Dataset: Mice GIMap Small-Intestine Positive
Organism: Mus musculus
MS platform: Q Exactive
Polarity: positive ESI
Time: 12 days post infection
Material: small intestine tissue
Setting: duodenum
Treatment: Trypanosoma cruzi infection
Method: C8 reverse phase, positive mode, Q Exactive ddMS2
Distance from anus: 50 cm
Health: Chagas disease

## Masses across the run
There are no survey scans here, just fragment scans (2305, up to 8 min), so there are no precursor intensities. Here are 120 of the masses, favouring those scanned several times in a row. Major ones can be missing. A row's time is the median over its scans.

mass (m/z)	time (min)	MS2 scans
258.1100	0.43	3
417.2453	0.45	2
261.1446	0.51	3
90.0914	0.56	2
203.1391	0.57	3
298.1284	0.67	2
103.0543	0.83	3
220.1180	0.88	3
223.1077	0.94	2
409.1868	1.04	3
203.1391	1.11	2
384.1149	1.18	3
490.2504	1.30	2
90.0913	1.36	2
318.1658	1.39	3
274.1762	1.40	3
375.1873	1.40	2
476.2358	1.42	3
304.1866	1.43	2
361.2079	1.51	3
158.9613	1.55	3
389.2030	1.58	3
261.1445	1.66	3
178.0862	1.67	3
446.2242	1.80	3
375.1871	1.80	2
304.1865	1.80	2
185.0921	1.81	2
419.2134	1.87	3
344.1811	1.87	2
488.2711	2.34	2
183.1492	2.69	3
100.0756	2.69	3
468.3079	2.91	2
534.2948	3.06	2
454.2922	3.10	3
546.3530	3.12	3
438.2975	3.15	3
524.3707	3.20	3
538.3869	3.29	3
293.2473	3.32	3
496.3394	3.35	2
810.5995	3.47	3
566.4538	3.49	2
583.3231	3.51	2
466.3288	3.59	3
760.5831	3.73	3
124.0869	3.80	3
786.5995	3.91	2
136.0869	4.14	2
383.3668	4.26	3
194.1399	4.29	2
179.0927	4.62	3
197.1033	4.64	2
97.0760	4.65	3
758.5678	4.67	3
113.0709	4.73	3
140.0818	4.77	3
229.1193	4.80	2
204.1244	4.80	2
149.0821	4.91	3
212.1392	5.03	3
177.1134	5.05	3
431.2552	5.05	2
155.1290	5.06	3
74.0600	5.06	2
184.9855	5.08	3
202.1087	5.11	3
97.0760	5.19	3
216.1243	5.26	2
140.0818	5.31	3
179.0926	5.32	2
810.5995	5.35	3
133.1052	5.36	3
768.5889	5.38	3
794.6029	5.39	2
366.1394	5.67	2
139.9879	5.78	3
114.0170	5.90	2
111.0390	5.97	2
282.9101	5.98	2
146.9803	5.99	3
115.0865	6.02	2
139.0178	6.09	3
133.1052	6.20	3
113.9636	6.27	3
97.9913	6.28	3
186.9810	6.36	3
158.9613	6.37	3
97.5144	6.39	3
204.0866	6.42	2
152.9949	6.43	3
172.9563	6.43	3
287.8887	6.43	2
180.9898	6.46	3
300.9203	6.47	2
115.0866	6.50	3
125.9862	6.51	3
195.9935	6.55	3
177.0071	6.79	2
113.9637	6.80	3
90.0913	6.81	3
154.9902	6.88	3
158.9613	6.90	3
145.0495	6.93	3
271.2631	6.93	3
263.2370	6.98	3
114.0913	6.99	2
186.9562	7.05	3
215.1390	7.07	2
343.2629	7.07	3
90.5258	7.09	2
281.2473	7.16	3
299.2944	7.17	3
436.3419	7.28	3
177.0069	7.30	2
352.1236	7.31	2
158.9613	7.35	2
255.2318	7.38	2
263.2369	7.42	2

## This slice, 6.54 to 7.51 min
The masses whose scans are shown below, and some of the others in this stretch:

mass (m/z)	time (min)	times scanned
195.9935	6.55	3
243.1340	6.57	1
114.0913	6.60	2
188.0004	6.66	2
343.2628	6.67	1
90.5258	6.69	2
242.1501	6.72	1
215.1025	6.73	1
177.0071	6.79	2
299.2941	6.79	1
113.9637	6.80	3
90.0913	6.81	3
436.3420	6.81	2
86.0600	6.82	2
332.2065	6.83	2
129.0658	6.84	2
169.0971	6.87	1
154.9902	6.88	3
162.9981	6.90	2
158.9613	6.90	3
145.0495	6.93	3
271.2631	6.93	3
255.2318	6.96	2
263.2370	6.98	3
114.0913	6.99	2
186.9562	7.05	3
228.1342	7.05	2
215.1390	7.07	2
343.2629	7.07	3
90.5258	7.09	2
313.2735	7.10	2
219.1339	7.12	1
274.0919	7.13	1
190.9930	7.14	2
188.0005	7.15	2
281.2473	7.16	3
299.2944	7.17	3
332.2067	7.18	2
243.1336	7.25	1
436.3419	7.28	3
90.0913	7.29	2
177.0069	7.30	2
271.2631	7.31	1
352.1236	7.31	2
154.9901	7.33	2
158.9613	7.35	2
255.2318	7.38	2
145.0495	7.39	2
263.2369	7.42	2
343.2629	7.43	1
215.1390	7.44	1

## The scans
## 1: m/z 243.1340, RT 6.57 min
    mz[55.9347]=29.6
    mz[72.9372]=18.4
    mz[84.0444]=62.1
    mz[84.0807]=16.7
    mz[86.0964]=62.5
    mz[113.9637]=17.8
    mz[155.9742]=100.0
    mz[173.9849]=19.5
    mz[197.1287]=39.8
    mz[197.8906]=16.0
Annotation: The ion is C11H19N2O4+. This scan alone may not settle the call.

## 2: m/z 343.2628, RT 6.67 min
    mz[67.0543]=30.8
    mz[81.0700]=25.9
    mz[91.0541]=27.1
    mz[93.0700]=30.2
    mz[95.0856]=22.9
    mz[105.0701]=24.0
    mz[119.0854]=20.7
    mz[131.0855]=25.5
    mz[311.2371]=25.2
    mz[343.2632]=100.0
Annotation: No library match. No formula scored well. Precursor loses CH4O to 311.2371. Small ions: 131.0855 C10H11+, 119.0854 C9H11+, 105.0701 C8H9+, 95.0856 C7H11+, 93.0700 C7H9+, 91.0541 C7H7+, 81.0700 C6H9+, 67.0543 C5H7+. Commonly read as 91.0541 (benzyl or tropylium), though other structures fit.

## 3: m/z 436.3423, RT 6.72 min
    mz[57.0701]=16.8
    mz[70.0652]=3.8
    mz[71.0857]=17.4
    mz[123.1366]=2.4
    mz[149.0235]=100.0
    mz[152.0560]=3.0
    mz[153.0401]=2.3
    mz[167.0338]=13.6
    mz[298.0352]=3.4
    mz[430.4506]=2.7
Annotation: Likely formula C26H42O4 ([M+NH4]+, ion C26H46NO4+).
Peak formulas, by exact mass:
57.0701 C4H9+
71.0857 C5H11+
149.0235 C8H5O3+
167.0338 C8H7O4+

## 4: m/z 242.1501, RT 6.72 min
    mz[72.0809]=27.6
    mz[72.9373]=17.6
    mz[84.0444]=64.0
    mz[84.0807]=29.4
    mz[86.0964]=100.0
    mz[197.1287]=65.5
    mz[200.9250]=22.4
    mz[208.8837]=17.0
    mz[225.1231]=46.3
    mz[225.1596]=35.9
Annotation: The ion is C11H20N3O3+.
Peak formulas, by exact mass:
72.0809 C4H10N+
84.0444 C4H6NO+
84.0807 C5H10N+
86.0964 C5H12N+
197.1287 C10H17N2O2+ loss of CH3NO
225.1231 C11H17N2O3+ loss of NH3
Candidates for C11H19N3O3 [M+H]+, with the chance of each:
26% CC(C)CC1NC(=O)C(CCC(N)=O)NC1=O
7% 3-(5-butan-2-yl-3,6-dioxopiperazin-2-yl)propanamide, CCC(C)C1NC(=O)C(CCC(N)=O)NC1=O (in silico)
67% none of these

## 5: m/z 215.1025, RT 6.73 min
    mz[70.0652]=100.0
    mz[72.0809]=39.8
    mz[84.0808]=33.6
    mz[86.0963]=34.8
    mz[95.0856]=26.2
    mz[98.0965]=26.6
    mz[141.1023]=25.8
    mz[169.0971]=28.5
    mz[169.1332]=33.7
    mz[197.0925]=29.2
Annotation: Likely formula C9H14N2O4 ([M+H]+, ion C9H15N2O4+).
Peak formulas, by exact mass:
70.0652 C4H8N+
72.0809 C4H10N+
84.0808 C5H10N+
86.0963 C5H12N+
95.0856 C7H11+
98.0965 C6H12N+
141.1023 C7H13N2O+ loss of C2H2O3
169.0971 C8H13N2O2+ loss of CH2O2
197.0925 C9H13N2O3+ loss of H2O

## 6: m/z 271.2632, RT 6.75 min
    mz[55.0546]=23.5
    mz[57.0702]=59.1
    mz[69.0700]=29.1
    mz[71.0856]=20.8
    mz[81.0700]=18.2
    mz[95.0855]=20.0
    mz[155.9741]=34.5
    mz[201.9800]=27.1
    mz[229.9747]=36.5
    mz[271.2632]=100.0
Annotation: Likely formula C17H34O2 ([M+H]+, ion C17H35O2+).
Peak formulas, by exact mass:
55.0546 C4H7+
57.0702 C4H9+
69.0700 C5H9+
71.0856 C5H11+
81.0700 C6H9+
95.0855 C7H11+
271.2632 C17H35O2+ precursor

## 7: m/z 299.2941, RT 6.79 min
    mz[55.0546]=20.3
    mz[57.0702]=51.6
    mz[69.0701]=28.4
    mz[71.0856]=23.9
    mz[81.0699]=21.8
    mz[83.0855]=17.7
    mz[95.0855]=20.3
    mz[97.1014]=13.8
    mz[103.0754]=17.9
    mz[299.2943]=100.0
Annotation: Formula C19H38O2 ([M+H]+), rings plus double bonds: 1. No structure assigned.
Peak formulas, by exact mass:
55.0546 C4H7+
57.0702 C4H9+
69.0701 C5H9+
71.0856 C5H11+
81.0699 C6H9+
83.0855 C6H11+
95.0855 C7H11+
97.1014 C7H13+
103.0754 C5H11O2+
299.2943 C19H39O2+ precursor

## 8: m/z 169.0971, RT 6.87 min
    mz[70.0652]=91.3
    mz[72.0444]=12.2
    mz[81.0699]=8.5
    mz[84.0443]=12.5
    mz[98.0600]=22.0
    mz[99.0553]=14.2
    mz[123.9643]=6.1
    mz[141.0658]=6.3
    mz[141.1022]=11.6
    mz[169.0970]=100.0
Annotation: The ion is C8H13N2O2+.
Peak formulas, by exact mass:
70.0652 C4H8N+ loss of C4H5NO2
72.0444 C3H6NO+ loss of C5H7NO
81.0699 C6H9+ loss of C2H4N2O2
84.0443 C4H6NO+ loss of C4H7NO
98.0600 C5H8NO+ loss of C3H5NO
99.0553 C4H7N2O+ loss of C4H6O
141.0658 C6H9N2O2+ loss of C2H4
141.1022 C7H13N2O+ loss of CO
169.0970 C8H13N2O2+ precursor

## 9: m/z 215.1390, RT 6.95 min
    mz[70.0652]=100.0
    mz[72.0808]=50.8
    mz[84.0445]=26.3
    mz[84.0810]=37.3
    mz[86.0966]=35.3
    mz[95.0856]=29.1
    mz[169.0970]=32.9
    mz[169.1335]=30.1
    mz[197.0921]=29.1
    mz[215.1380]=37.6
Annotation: Likely formula C10H18N2O3 ([M+H]+, ion C10H19N2O3+). Likely class: Carboxylic acids and derivatives.
Peak formulas, by exact mass:
70.0652 C4H8N+
72.0808 C4H10N+
84.0445 C4H6NO+
84.0810 C5H10N+
86.0966 C5H12N+
95.0856 C7H11+
169.0970 C8H13N2O2+ loss of C2H6O
169.1335 C9H17N2O+ loss of CH2O2
215.1380 C10H19N2O3+ precursor

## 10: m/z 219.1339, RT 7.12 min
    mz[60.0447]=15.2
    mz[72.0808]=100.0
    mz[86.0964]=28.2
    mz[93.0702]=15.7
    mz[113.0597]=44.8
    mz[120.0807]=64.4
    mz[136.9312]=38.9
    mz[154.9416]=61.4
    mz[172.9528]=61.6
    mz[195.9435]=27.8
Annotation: Likely formula C9H18N2O4 ([M+H]+, ion C9H19N2O4+).
Peak formulas, by exact mass:
60.0447 C2H6NO+
72.0808 C4H10N+
86.0964 C5H12N+
93.0702 C7H9+
113.0597 C6H9O2+
120.0807 C8H10N+

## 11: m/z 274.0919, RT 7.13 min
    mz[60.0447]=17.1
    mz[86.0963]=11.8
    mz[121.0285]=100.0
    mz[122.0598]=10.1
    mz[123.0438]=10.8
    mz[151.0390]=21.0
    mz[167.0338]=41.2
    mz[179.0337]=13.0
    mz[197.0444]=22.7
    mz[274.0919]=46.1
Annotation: Likely formula C11H19NO9 ([M+H-2H2O]+, ion C11H16NO7+).
Peak formulas, by exact mass:
60.0447 C2H6NO+
86.0963 C5H12N+
121.0285 C7H5O2+
122.0598 C7H8NO+
123.0438 C7H7O2+
151.0390 C8H7O3+
167.0338 C8H7O4+
179.0337 C9H7O4+
197.0444 C9H9O5+ loss of C2H7NO2
274.0919 C11H16NO7+ precursor

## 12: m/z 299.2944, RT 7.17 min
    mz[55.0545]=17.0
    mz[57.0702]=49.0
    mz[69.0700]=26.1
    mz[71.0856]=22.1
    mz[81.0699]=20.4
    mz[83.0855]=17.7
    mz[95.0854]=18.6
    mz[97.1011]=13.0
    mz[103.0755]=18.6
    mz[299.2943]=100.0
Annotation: Best formula C19H38O2 as [M+H]+; not identified further.
Peak formulas, by exact mass:
55.0545 C4H7+
57.0702 C4H9+
69.0700 C5H9+
71.0856 C5H11+
81.0699 C6H9+
83.0855 C6H11+
95.0854 C7H11+
97.1011 C7H13+
103.0755 C5H11O2+
299.2943 C19H39O2+ precursor

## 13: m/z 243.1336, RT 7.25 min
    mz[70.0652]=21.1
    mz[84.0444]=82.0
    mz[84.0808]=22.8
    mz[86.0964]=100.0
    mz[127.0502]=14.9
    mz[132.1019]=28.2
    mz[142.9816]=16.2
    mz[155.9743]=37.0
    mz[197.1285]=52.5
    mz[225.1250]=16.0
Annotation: The ion is C11H19N2O4+.
Peak formulas, by exact mass:
70.0652 C4H8N+
84.0444 C4H6NO+
84.0808 C5H10N+
86.0964 C5H12N+
127.0502 C5H7N2O2+
132.1019 C6H14NO2+
197.1285 C10H17N2O2+ loss of CH2O2

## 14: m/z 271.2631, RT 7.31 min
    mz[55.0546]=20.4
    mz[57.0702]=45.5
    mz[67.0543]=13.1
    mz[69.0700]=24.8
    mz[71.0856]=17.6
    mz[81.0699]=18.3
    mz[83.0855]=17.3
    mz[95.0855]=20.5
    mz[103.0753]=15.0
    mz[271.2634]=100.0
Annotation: Likely formula C17H34O2 ([M+H]+, ion C17H35O2+).
Peak formulas, by exact mass:
55.0546 C4H7+
57.0702 C4H9+
67.0543 C5H7+
69.0700 C5H9+
71.0856 C5H11+
81.0699 C6H9+
83.0855 C6H11+
95.0855 C7H11+
103.0753 C5H11O2+
271.2634 C17H35O2+ precursor

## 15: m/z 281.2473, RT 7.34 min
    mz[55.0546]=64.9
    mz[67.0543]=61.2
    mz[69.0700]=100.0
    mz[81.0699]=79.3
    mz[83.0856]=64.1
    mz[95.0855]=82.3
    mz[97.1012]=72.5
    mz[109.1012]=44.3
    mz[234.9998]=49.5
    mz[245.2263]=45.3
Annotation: The ion is C18H33O2+.
Peak formulas, by exact mass:
55.0546 C4H7+
67.0543 C5H7+
69.0700 C5H9+
81.0699 C6H9+
83.0856 C6H11+
95.0855 C7H11+
97.1012 C7H13+
109.1012 C8H13+
245.2263 C18H29+ loss of 2 H2O

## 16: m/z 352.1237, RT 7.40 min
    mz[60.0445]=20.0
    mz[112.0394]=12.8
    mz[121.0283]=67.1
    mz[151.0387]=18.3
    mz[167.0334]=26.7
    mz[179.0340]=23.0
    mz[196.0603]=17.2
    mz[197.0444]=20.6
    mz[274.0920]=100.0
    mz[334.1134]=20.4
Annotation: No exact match. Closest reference: Aceneuramic acid, CC(=O)NC(C(O)CC(=O)C(=O)O)C(O)C(O)C(O)CO ([M+H]+ 310.1133), shifted by +42.0106 (+C2H2O). Formula C13H21NO10, [M+H]+. Most simply an acetyl group added, position undetermined.
Peak formulas, by exact mass:
60.0445 C2H6NO+
112.0394 C5H6NO2+
121.0283 C7H5O2+
151.0387 C8H7O3+
167.0334 C8H7O4+
179.0340 C9H7O4+
274.0920 C11H16NO7+ loss of C2H6O3
334.1134 C13H20NO9+ loss of H2O

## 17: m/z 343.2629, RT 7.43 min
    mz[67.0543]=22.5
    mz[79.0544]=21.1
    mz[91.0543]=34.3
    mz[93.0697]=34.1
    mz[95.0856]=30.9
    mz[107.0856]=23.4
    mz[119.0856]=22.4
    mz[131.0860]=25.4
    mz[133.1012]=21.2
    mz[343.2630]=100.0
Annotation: Level 4: C23H35O2+.
Peak formulas, by exact mass:
67.0543 C5H7+
79.0544 C6H7+
91.0543 C7H7+
93.0697 C7H9+
95.0856 C7H11+
107.0856 C8H11+
119.0856 C9H11+
131.0860 C10H11+
133.1012 C10H13+
343.2630 C23H35O2+ precursor

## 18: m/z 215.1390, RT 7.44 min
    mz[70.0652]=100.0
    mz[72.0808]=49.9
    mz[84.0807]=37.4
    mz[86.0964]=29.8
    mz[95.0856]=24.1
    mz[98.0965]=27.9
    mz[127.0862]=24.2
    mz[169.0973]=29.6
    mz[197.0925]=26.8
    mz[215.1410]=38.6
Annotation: Likely formula C10H18N2O3 ([M+H]+, ion C10H19N2O3+).
Peak formulas, by exact mass:
70.0652 C4H8N+
72.0808 C4H10N+
84.0807 C5H10N+
86.0964 C5H12N+
95.0856 C7H11+
98.0965 C6H12N+
127.0862 C6H11N2O+ loss of C4H8O2
169.0973 C8H13N2O2+ loss of C2H6O
215.1410 C10H19N2O3+ precursor

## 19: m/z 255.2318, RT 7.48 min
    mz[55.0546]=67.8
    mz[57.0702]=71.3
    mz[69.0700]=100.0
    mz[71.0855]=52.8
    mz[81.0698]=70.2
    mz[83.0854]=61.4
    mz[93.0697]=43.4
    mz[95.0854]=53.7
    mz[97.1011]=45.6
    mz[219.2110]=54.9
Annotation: The ion is C16H31O2+.
Peak formulas, by exact mass:
55.0546 C4H7+
57.0702 C4H9+
69.0700 C5H9+
71.0855 C5H11+
81.0698 C6H9+
83.0854 C6H11+
93.0697 C7H9+
95.0854 C7H11+
97.1011 C7H13+
219.2110 C16H27+ loss of 2 H2O

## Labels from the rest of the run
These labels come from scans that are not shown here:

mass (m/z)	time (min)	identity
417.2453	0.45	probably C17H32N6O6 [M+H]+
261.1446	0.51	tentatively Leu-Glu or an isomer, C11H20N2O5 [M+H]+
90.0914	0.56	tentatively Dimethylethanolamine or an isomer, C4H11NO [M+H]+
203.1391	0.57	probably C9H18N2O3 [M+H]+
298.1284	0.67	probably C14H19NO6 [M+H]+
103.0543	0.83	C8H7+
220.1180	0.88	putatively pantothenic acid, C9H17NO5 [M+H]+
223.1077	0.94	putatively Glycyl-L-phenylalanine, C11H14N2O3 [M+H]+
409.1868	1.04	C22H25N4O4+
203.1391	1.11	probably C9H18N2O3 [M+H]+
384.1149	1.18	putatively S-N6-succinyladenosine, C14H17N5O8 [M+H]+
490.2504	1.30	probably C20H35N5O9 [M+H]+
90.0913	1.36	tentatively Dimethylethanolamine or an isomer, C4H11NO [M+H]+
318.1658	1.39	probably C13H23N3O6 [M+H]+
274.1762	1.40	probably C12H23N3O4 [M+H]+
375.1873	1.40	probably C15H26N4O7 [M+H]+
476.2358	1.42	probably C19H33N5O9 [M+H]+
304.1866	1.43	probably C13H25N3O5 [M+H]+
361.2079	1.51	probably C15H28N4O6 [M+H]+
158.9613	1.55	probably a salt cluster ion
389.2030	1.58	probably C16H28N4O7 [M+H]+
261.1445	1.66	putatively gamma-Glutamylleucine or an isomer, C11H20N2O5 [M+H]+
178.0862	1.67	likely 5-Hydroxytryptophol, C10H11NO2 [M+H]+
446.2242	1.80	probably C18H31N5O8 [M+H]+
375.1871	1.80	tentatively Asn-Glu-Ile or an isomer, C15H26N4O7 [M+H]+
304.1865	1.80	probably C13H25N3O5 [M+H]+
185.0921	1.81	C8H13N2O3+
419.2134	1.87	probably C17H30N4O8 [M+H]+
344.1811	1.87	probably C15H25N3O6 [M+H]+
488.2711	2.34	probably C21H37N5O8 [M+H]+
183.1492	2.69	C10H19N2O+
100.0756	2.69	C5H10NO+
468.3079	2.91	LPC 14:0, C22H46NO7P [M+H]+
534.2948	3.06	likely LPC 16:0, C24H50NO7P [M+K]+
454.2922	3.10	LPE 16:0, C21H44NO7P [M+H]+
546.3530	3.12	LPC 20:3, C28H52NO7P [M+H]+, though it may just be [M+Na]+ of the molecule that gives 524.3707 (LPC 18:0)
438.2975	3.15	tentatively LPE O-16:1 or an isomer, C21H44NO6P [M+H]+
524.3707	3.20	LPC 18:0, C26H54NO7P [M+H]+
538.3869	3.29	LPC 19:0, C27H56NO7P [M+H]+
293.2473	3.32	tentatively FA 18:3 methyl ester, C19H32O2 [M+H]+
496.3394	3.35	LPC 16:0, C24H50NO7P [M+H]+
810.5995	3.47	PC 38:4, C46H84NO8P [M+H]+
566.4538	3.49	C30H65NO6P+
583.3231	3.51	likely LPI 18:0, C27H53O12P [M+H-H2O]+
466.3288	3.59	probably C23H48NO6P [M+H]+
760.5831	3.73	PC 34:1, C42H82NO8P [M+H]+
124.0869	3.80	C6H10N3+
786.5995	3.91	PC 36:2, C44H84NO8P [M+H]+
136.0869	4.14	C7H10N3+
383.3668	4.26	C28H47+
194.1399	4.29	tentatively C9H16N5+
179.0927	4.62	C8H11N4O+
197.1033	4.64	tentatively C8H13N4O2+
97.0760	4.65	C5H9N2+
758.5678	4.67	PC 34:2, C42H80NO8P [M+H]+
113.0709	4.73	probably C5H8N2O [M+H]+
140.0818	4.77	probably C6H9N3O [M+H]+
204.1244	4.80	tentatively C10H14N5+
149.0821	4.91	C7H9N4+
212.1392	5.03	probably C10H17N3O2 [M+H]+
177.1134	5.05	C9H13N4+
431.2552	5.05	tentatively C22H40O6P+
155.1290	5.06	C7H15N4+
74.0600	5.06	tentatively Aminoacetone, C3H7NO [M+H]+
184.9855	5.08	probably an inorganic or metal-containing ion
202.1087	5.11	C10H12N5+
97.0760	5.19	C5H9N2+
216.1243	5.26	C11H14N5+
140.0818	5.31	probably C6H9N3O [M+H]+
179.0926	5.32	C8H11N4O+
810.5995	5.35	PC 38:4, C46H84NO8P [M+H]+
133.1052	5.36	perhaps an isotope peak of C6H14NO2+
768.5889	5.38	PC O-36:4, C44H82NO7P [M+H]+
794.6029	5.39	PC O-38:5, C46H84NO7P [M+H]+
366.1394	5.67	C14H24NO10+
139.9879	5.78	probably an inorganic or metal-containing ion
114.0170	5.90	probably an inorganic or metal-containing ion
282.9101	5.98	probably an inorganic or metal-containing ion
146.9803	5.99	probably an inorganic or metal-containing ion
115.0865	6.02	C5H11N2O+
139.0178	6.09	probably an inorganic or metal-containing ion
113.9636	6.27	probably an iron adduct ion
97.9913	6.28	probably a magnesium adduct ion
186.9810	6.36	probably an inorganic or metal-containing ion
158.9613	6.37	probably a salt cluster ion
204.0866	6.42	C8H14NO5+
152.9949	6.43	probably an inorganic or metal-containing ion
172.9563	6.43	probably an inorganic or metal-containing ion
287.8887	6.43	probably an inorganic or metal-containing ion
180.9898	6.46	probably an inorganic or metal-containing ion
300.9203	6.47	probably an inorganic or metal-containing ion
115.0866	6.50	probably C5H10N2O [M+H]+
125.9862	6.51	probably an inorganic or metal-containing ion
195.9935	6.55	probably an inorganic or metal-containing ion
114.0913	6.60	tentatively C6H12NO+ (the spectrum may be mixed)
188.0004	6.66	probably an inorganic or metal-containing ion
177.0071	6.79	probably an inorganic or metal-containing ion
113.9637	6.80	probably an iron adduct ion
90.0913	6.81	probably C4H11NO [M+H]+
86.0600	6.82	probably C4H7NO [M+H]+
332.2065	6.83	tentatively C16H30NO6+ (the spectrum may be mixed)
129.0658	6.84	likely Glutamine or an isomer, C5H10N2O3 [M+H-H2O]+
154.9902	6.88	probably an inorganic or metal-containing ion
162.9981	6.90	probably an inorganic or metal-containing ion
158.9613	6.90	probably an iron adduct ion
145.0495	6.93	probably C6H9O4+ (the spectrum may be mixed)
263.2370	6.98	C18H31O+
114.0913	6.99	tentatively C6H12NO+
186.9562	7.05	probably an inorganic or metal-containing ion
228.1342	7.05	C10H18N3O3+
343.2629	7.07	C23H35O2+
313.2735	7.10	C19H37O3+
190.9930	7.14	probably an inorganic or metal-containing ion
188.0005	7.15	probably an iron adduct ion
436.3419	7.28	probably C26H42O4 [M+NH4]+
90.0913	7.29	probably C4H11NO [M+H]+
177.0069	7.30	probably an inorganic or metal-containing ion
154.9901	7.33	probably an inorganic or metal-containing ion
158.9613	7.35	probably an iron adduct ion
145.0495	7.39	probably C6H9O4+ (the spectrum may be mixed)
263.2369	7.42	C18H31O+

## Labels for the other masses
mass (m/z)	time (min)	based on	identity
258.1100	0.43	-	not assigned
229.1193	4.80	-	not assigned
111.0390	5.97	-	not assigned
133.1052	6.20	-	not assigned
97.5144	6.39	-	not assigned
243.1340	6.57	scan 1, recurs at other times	probably C11H19N2O4+ (perhaps background, or a peak's tail)
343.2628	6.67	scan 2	not assigned
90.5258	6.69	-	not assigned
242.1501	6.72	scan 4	C11H20N3O3+
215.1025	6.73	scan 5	probably C9H14N2O4 [M+H]+
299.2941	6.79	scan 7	probably C19H38O2 [M+H]+
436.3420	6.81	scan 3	probably C26H42O4 [M+NH4]+
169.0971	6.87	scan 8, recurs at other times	C8H13N2O2+ (perhaps background, or a peak's tail)
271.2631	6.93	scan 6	probably C17H34O2 [M+H]+
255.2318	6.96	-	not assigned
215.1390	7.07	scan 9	probably C10H18N2O3 [M+H]+
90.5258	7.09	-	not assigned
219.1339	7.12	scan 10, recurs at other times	probably C9H18N2O4 [M+H]+ (perhaps background, or a peak's tail)
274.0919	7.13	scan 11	probably C11H19NO9 [M+H-2H2O]+
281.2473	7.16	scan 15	C18H33O2+
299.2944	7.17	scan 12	probably C19H38O2 [M+H]+
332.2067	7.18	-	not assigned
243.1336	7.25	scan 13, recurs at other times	C11H19N2O4+ (perhaps background, or a peak's tail)
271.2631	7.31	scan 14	probably C17H34O2 [M+H]+
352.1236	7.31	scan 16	probably C13H21NO10 [M+H]+
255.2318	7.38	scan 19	C16H31O2+
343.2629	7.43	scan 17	C23H35O2+
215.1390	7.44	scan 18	probably C10H18N2O3 [M+H]+